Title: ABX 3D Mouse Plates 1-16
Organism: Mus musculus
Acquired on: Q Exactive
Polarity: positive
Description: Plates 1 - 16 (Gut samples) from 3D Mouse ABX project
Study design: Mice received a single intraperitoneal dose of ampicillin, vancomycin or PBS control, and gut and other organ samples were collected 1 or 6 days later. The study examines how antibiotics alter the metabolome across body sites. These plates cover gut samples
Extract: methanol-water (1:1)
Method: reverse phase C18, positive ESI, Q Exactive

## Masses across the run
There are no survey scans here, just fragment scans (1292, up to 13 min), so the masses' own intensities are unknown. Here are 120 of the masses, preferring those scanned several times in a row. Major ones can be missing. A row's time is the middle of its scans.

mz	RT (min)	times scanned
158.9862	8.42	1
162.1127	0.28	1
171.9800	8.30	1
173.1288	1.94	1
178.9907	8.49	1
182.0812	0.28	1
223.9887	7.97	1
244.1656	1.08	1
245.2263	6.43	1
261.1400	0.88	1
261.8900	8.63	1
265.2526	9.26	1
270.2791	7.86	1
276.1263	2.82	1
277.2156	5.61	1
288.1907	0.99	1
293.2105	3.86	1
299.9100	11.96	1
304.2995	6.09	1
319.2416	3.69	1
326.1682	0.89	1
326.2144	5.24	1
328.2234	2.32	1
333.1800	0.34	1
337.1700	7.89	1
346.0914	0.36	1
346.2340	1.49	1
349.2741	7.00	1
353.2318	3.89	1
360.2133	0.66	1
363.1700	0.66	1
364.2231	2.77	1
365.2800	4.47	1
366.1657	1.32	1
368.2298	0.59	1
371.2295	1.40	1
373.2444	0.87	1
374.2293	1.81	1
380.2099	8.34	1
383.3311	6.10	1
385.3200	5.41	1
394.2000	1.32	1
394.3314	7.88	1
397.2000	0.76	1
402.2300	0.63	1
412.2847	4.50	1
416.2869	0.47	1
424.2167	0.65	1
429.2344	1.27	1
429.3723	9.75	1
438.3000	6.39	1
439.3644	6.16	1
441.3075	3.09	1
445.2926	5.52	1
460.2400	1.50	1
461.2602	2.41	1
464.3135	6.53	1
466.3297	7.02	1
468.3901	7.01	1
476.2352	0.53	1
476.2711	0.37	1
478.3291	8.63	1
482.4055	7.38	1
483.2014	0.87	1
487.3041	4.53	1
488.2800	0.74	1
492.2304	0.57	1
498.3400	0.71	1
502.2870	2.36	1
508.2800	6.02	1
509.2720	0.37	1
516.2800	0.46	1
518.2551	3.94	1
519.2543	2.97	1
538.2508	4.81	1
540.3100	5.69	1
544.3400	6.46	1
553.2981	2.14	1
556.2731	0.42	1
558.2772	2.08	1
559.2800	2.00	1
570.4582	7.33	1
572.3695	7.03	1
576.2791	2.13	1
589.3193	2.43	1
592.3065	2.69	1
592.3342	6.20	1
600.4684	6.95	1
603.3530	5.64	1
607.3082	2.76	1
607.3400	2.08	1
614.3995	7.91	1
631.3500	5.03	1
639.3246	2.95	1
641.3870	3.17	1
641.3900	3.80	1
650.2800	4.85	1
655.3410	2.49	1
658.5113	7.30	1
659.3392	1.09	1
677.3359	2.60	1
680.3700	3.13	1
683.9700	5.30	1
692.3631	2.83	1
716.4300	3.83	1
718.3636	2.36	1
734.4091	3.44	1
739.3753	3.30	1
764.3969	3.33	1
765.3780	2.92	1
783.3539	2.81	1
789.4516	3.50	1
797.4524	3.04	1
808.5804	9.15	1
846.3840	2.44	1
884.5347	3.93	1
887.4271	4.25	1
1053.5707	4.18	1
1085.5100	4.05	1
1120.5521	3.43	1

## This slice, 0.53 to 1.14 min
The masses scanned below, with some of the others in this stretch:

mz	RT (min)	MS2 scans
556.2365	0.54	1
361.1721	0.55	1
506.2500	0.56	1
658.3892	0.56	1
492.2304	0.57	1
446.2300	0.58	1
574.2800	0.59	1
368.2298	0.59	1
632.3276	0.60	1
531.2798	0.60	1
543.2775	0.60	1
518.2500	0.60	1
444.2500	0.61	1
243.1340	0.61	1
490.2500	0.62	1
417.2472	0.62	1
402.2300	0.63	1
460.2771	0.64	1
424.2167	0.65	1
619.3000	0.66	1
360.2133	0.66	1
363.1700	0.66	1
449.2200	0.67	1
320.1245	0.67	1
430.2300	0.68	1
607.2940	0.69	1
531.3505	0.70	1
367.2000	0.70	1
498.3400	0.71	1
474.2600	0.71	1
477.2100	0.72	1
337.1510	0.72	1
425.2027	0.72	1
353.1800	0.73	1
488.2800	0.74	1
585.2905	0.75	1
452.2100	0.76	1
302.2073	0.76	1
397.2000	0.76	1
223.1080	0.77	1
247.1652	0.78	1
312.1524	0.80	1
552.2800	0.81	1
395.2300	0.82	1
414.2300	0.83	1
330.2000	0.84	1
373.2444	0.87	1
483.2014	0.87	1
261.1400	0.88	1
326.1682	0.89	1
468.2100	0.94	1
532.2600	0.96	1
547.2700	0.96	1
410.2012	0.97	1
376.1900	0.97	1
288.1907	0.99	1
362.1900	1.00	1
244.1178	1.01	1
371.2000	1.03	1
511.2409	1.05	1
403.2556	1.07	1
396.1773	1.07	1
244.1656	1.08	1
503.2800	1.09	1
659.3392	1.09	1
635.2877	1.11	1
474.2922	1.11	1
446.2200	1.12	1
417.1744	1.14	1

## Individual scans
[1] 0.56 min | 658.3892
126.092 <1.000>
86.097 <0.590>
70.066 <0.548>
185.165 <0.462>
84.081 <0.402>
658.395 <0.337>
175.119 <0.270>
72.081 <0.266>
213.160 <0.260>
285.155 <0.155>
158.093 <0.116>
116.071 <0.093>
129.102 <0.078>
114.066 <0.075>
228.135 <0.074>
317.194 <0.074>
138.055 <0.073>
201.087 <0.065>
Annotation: The ion is C28H52N9O9+. (p = 0.95) Class: Polypeptides.

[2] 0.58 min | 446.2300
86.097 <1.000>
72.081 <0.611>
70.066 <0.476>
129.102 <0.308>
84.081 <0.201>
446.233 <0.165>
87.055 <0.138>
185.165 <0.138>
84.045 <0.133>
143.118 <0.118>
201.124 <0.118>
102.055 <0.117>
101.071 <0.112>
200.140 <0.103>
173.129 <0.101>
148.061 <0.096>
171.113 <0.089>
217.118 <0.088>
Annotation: By mass alone: 87.055 C3H7N2O+, 86.097 C5H12N+, 84.081 C5H10N+, 72.081 C4H10N+, 70.066 C4H8N+. Often a marker: 86.097 (leucine or isoleucine immonium), 84.081 (lysine or pipecolate immonium), 70.066 (proline immonium); isomers are possible. No confident formula. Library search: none.

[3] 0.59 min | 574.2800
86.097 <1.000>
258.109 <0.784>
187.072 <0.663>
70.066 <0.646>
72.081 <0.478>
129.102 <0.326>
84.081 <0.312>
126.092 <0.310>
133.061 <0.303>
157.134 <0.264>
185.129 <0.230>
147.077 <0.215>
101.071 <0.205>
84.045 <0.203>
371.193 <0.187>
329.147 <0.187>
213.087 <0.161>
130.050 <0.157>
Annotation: Tentative composition C23H40N7O10+. Another ion of the same compound would help confirm this. (p = 0.67)

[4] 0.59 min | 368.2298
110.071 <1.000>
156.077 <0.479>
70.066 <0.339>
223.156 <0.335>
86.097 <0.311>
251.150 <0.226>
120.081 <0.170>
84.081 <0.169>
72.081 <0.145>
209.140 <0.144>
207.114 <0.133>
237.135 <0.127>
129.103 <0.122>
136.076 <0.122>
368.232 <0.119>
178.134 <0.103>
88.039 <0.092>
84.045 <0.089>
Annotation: Assigned product ions: 156.077 C6H10N3O2+, 110.071 C5H8N3+. Tentatively CC(C)CC(N)C(=O)NC(Cc1cnc[nH]1)C(=O)NC(C(=O)O)C(C)C or a related isomer (C17H29N5O4, [M+H]+). (p = 0.51)

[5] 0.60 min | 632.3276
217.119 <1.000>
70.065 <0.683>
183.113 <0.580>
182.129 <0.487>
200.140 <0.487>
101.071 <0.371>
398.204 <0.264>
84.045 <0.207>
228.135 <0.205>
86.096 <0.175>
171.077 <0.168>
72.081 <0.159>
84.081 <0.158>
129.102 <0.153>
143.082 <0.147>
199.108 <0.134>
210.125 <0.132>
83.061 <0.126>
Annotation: Assigned ions: 217.119 C9H17N2O4+, 183.113 C9H15N2O2+, 182.129 C9H16N3O+, 70.065 C4H8N+. Ion C26H46N7O11+, likely [M+H]+ of C26H45N7O11; structure open. (p = 0.86).
Ranked candidates for C26H45N7O11 [M+H]+:
CC(C)C(NC(=O)C(N)CCC(N)=O)C(=O)NC(CO)C(=O)NC(C(=O)N1CCCC1C(=O)NC(C(=O)O)C(C)O)C(C)O (in silico): 0.15
something else: 0.85

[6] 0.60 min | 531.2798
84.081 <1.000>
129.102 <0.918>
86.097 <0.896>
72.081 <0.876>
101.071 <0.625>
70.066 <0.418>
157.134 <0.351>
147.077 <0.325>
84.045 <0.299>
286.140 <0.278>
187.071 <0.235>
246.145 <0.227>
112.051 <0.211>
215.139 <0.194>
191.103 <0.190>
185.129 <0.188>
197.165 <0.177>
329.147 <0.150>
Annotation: By mass alone: 101.071 C4H9N2O+, 86.097 C5H12N+, 84.081 C5H10N+, 72.081 C4H10N+, 70.066 C4H8N+. Often a marker: 86.097 (leucine or isoleucine immonium), 84.081 (lysine or pipecolate immonium), 70.066 (proline immonium); isomers are possible. No confident formula. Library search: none.

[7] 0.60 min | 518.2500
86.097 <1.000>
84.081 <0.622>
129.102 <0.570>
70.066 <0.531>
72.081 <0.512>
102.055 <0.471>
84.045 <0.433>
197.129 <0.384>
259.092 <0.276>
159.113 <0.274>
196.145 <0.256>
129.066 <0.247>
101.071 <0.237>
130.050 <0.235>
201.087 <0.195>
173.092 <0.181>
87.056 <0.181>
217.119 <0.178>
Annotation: By mass alone: 102.055 C4H8NO2+, 86.097 C5H12N+, 84.081 C5H10N+, 72.081 C4H10N+, 70.066 C4H8N+. Often a marker: 86.097 (leucine or isoleucine immonium), 84.081 (lysine or pipecolate immonium), 70.066 (proline immonium); isomers are possible. Formula candidates: C26H36N3O8+, score 0.29. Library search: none.

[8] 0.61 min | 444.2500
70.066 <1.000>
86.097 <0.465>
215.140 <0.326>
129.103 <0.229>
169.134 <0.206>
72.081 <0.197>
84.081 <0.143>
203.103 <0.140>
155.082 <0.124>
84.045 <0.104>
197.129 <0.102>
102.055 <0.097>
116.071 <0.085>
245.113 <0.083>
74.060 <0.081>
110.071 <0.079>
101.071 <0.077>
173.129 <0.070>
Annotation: By mass alone: 169.134 C9H17N2O+, 86.097 C5H12N+, 84.081 C5H10N+, 72.081 C4H10N+, 70.066 C4H8N+. Often a marker: 86.097 (leucine or isoleucine immonium), 70.066 (proline immonium); isomers are possible. Formula candidates: C24H34N3O5+, score 0.41. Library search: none.

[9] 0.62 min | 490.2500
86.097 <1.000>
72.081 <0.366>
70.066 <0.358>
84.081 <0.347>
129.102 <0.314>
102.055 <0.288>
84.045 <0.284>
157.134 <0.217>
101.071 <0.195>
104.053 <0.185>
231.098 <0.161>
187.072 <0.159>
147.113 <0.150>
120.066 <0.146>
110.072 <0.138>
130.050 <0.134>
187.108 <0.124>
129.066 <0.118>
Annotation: Tentative composition C20H36N5O9+. A better scan would help confirm this. (p = 0.61)

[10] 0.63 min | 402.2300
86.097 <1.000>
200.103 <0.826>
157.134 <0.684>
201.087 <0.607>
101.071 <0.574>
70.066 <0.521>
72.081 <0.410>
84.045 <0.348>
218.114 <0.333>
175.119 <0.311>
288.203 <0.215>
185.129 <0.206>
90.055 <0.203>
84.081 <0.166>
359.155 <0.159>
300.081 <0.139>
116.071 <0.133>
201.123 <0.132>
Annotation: By mass alone: 157.134 C8H17N2O+, 101.071 C4H9N2O+, 86.097 C5H12N+, 72.081 C4H10N+, 70.066 C4H8N+. Often a marker: 86.097 (leucine or isoleucine immonium), 70.066 (proline immonium); isomers are possible. No confident formula. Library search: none.

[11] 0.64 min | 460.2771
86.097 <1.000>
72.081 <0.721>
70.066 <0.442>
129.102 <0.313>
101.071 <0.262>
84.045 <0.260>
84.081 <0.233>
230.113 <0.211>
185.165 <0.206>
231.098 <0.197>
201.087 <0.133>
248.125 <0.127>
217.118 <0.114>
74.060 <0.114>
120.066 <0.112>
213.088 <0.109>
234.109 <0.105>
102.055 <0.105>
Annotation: Tentative composition C20H38N5O7+. A better scan would help confirm this. (p = 0.85)

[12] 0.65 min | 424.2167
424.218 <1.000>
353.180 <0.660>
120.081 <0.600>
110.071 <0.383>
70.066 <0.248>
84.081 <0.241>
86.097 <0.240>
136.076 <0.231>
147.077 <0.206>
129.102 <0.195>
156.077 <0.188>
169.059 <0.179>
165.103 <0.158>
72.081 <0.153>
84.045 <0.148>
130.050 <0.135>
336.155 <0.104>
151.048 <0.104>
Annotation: Ion C17H31N5NaO6+, likely [M+Na]+ of C17H31N5O6; structure open. A better scan would help confirm this. (p = 0.91).
Ranked candidates for C17H31N5O6 [M+Na]+:
CCC(C)C(NC(=O)C(C)NC(=O)C(N)CCC(N)=O)C(=O)NC(C)C(=O)O (in silico): 0.12
CC(C)CC(NC(=O)C(C)NC(=O)C(N)CCC(N)=O)C(=O)NC(C)C(=O)O (in silico): 0.04
something else: 0.84

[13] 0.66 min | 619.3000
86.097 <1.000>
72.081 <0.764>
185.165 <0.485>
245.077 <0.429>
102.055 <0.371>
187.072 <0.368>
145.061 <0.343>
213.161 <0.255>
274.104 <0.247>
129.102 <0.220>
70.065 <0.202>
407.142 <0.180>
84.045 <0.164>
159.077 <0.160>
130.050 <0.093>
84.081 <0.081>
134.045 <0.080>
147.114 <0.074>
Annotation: By mass alone: 145.061 C5H9N2O3+, 102.055 C4H8NO2+, 86.097 C5H12N+, 72.081 C4H10N+, 70.065 C4H8N+. Often a marker: 86.097 (leucine or isoleucine immonium), 70.065 (proline immonium); isomers are possible. No confident formula. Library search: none.

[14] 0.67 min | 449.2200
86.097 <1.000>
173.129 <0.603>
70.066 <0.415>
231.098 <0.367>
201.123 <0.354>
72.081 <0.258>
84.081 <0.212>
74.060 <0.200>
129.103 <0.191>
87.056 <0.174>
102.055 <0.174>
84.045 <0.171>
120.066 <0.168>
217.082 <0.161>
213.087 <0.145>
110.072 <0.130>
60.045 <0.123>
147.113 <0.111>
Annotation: Formula candidates: C22H30FN4O5+, score 0.83. Top candidate: [M+H]+ of C22H29FN4O5. Assuming C22H30FN4O5+: peaks explained: 231.098 C9H15N2O5+, 201.123 C9H17N2O3+, 173.129 C8H17N2O2+, 86.097 C5H12N+, 72.081 C4H10N+, 70.066 C4H8N+. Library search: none.

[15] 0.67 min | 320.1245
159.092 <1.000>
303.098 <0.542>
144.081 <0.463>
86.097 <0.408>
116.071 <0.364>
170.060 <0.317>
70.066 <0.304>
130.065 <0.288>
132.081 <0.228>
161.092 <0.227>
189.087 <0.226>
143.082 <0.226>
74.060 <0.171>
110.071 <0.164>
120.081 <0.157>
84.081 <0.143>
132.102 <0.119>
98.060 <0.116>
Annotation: Losses from the precursor: NH3 to 303.098. Likely Tryptophyl-Aspartate, NC(Cc1c[nH]c2ccccc12)C(=O)NC(CC(=O)O)C(=O)O or a close isomer (C15H17N3O5, [M+H]+). (p = 0.71) Class: Carboxylic acids and derivatives.

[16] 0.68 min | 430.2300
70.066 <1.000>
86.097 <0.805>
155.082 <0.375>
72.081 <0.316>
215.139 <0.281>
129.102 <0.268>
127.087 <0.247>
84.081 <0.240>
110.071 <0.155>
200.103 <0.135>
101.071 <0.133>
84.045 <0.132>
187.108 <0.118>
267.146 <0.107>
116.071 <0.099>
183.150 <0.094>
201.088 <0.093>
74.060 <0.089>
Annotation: Tentative composition C18H32N5O7+. (p = 0.69)

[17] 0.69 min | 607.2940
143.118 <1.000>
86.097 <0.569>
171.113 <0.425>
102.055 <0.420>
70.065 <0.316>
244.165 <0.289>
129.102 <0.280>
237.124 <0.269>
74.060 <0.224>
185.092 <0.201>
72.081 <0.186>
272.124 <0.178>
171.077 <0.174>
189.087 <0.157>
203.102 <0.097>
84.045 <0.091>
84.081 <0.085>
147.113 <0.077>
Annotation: Tentative composition C24H43N6O12+. Another ion of the same compound would help confirm this. (p = 0.54)

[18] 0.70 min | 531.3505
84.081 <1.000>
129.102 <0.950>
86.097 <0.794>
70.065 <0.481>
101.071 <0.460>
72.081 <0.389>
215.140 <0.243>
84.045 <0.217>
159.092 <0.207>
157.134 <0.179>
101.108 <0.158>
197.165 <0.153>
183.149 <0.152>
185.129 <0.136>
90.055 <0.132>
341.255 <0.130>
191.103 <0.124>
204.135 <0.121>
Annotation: Ion C24H47N6O7+, likely [M+H]+ of C24H46N6O7; structure open. (p = 0.79) Class: Carboxylic acids and derivatives.

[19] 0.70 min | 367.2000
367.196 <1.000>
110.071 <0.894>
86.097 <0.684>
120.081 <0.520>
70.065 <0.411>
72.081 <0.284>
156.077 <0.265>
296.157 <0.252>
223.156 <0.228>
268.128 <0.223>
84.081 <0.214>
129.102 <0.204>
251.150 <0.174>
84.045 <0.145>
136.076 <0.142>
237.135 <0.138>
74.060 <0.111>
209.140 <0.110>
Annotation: By mass alone: 120.081 C8H10N+, 110.071 C5H8N3+, 86.097 C5H12N+, 72.081 C4H10N+, 70.065 C4H8N+. Often a marker: 120.081 (phenylalanine immonium), 110.071 (histidine immonium), 86.097 (leucine or isoleucine immonium); isomers are possible. No confident formula. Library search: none.

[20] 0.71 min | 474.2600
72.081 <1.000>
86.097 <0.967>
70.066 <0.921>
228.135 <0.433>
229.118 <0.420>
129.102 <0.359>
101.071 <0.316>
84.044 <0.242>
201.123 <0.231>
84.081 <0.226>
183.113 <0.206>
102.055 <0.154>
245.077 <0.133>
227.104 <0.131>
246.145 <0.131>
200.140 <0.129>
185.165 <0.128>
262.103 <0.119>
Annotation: By mass alone: 101.071 C4H9N2O+, 86.097 C5H12N+, 84.044 C4H6NO+, 72.081 C4H10N+, 70.066 C4H8N+. Often a marker: 86.097 (leucine or isoleucine immonium), 84.044 (glutamate or glutamine fragment), 70.066 (proline immonium); isomers are possible. Formula candidates: C25H36N3O6+, score 0.42. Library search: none.

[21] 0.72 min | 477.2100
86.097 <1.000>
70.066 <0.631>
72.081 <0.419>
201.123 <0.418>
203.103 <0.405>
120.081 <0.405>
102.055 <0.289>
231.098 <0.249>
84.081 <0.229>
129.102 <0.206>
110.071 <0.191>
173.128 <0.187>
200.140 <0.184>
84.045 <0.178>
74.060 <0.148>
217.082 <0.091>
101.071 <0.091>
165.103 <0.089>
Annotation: Tentative composition C18H33N6O7S+. A better scan would help confirm this. (p = 0.63)

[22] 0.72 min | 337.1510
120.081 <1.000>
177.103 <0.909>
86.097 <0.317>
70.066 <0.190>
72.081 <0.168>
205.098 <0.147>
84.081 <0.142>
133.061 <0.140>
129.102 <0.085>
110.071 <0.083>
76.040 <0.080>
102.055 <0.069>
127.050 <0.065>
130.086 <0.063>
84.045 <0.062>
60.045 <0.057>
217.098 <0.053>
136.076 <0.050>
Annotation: Tentatively NCC(=O)NC(Cc1ccccc1)C(=O)NCC(=O)NCC(=O)O or a related isomer (C15H20N4O5, [M+H]+). (p = 0.51) Class: Polypeptides.

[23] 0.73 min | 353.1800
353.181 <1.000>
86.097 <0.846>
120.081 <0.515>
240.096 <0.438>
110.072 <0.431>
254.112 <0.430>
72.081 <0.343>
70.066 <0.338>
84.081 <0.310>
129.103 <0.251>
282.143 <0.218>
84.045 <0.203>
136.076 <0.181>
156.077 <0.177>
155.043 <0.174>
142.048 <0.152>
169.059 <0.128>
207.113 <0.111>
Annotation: Ion C14H26N4NaO5+, likely [M+Na]+ of C14H26N4O5; structure open. Another ion of the same compound would help confirm this. (p = 0.77)

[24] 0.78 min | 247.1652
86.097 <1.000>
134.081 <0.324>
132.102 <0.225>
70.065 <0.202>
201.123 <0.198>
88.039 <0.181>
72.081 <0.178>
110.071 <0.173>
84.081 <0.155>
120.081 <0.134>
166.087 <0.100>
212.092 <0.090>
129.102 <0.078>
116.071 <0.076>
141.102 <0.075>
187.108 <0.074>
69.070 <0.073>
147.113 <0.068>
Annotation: Ion C11H23N2O4+, likely [M+H]+ of C11H22N2O4; structure open. (p = 0.95)

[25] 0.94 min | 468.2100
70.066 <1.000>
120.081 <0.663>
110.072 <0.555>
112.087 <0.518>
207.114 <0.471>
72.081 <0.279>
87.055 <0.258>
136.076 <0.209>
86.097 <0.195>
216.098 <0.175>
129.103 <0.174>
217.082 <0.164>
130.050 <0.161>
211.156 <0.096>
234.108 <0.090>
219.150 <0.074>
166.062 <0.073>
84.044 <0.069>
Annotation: By mass alone: 120.081 C8H10N+, 112.087 C5H10N3+, 110.072 C5H8N3+, 72.081 C4H10N+, 70.066 C4H8N+. Often a marker: 120.081 (phenylalanine immonium), 110.072 (histidine immonium), 70.066 (proline immonium); isomers are possible. Formula candidates: C21H26N9O4+, score 0.11. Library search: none.

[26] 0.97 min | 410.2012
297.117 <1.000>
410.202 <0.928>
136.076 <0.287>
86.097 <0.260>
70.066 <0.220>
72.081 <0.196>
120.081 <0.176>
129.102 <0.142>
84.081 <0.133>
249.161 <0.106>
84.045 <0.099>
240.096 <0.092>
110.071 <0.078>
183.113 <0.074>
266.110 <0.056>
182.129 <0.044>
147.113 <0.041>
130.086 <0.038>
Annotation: Ion C16H29N5NaO6+, likely [M+Na]+ of C16H29N5O6; structure open. Another ion of the same compound would help confirm this. (p = 0.91)

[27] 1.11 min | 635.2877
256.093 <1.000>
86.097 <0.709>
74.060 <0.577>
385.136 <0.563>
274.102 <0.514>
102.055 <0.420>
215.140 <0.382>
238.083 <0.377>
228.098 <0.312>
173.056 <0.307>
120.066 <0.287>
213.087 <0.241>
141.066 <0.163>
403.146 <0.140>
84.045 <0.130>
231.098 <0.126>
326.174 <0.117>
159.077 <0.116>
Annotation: Peaks explained: 256.093 C10H14N3O5+, 102.055 C4H8NO2+, 86.097 C5H12N+, 74.060 C3H8NO+. Ion C25H43N6O13+, likely [M+H]+ of C25H42N6O13; structure open. (p = 0.90)

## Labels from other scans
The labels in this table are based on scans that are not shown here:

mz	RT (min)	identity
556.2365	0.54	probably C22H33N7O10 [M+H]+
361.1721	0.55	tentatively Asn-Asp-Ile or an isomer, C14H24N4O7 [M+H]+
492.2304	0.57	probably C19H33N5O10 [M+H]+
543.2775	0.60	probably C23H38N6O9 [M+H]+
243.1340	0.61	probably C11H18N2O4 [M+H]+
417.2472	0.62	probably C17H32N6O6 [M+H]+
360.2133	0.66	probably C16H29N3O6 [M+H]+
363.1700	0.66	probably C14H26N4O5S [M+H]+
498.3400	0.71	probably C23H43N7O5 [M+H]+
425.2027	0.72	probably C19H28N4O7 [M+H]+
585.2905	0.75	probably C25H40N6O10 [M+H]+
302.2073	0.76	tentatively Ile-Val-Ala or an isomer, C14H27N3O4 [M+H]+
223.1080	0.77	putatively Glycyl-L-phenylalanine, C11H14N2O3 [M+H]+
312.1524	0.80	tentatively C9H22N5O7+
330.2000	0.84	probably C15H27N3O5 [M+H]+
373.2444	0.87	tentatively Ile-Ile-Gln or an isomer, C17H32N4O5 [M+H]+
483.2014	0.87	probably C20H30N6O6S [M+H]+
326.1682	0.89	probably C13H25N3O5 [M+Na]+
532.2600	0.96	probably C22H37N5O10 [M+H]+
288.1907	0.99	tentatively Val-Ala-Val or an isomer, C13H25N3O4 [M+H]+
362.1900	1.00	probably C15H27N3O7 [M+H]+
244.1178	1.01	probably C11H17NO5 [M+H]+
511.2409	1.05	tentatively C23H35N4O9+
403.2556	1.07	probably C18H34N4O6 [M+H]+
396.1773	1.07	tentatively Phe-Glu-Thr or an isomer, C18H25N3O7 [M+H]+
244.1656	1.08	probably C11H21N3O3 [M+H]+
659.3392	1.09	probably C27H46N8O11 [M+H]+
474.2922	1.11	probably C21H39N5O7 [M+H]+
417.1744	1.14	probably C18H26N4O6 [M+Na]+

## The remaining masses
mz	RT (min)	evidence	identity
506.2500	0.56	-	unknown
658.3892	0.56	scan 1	C28H52N9O9+
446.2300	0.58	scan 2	unknown
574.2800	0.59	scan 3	tentatively C23H40N7O10+
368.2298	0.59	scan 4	tentatively CC(C)CC(N)C(=O)NC(Cc1cnc[nH]1)C(=O)NC(C(=O)O)C(C)C or an isomer, C17H29N5O4 [M+H]+
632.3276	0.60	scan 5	probably C26H45N7O11 [M+H]+
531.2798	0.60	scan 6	unknown
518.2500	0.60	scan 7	unknown
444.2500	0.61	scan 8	unknown
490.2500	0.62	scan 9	tentatively C20H36N5O9+
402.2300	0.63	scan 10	unknown
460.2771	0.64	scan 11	tentatively C20H38N5O7+
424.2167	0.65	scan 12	probably C17H31N5O6 [M+Na]+
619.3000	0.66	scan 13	unknown
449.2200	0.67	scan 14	unknown
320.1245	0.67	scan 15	likely Tryptophyl-Aspartate or an isomer, C15H17N3O5 [M+H]+
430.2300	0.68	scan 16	tentatively C18H32N5O7+
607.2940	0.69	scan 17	tentatively C24H43N6O12+
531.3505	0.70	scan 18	probably C24H46N6O7 [M+H]+
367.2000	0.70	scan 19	unknown
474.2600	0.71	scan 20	unknown
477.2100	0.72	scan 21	tentatively C18H33N6O7S+
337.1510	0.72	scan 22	tentatively NCC(=O)NC(Cc1ccccc1)C(=O)NCC(=O)NCC(=O)O or an isomer, C15H20N4O5 [M+H]+
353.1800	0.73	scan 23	probably C14H26N4O5 [M+Na]+
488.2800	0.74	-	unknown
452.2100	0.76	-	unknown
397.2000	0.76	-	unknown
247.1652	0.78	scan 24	probably C11H22N2O4 [M+H]+
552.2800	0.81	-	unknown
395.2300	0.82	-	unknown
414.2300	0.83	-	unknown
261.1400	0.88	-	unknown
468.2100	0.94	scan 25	unknown
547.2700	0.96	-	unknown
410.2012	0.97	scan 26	probably C16H29N5O6 [M+Na]+
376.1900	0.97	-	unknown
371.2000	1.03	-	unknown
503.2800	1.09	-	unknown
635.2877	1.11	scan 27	probably C25H42N6O13 [M+H]+
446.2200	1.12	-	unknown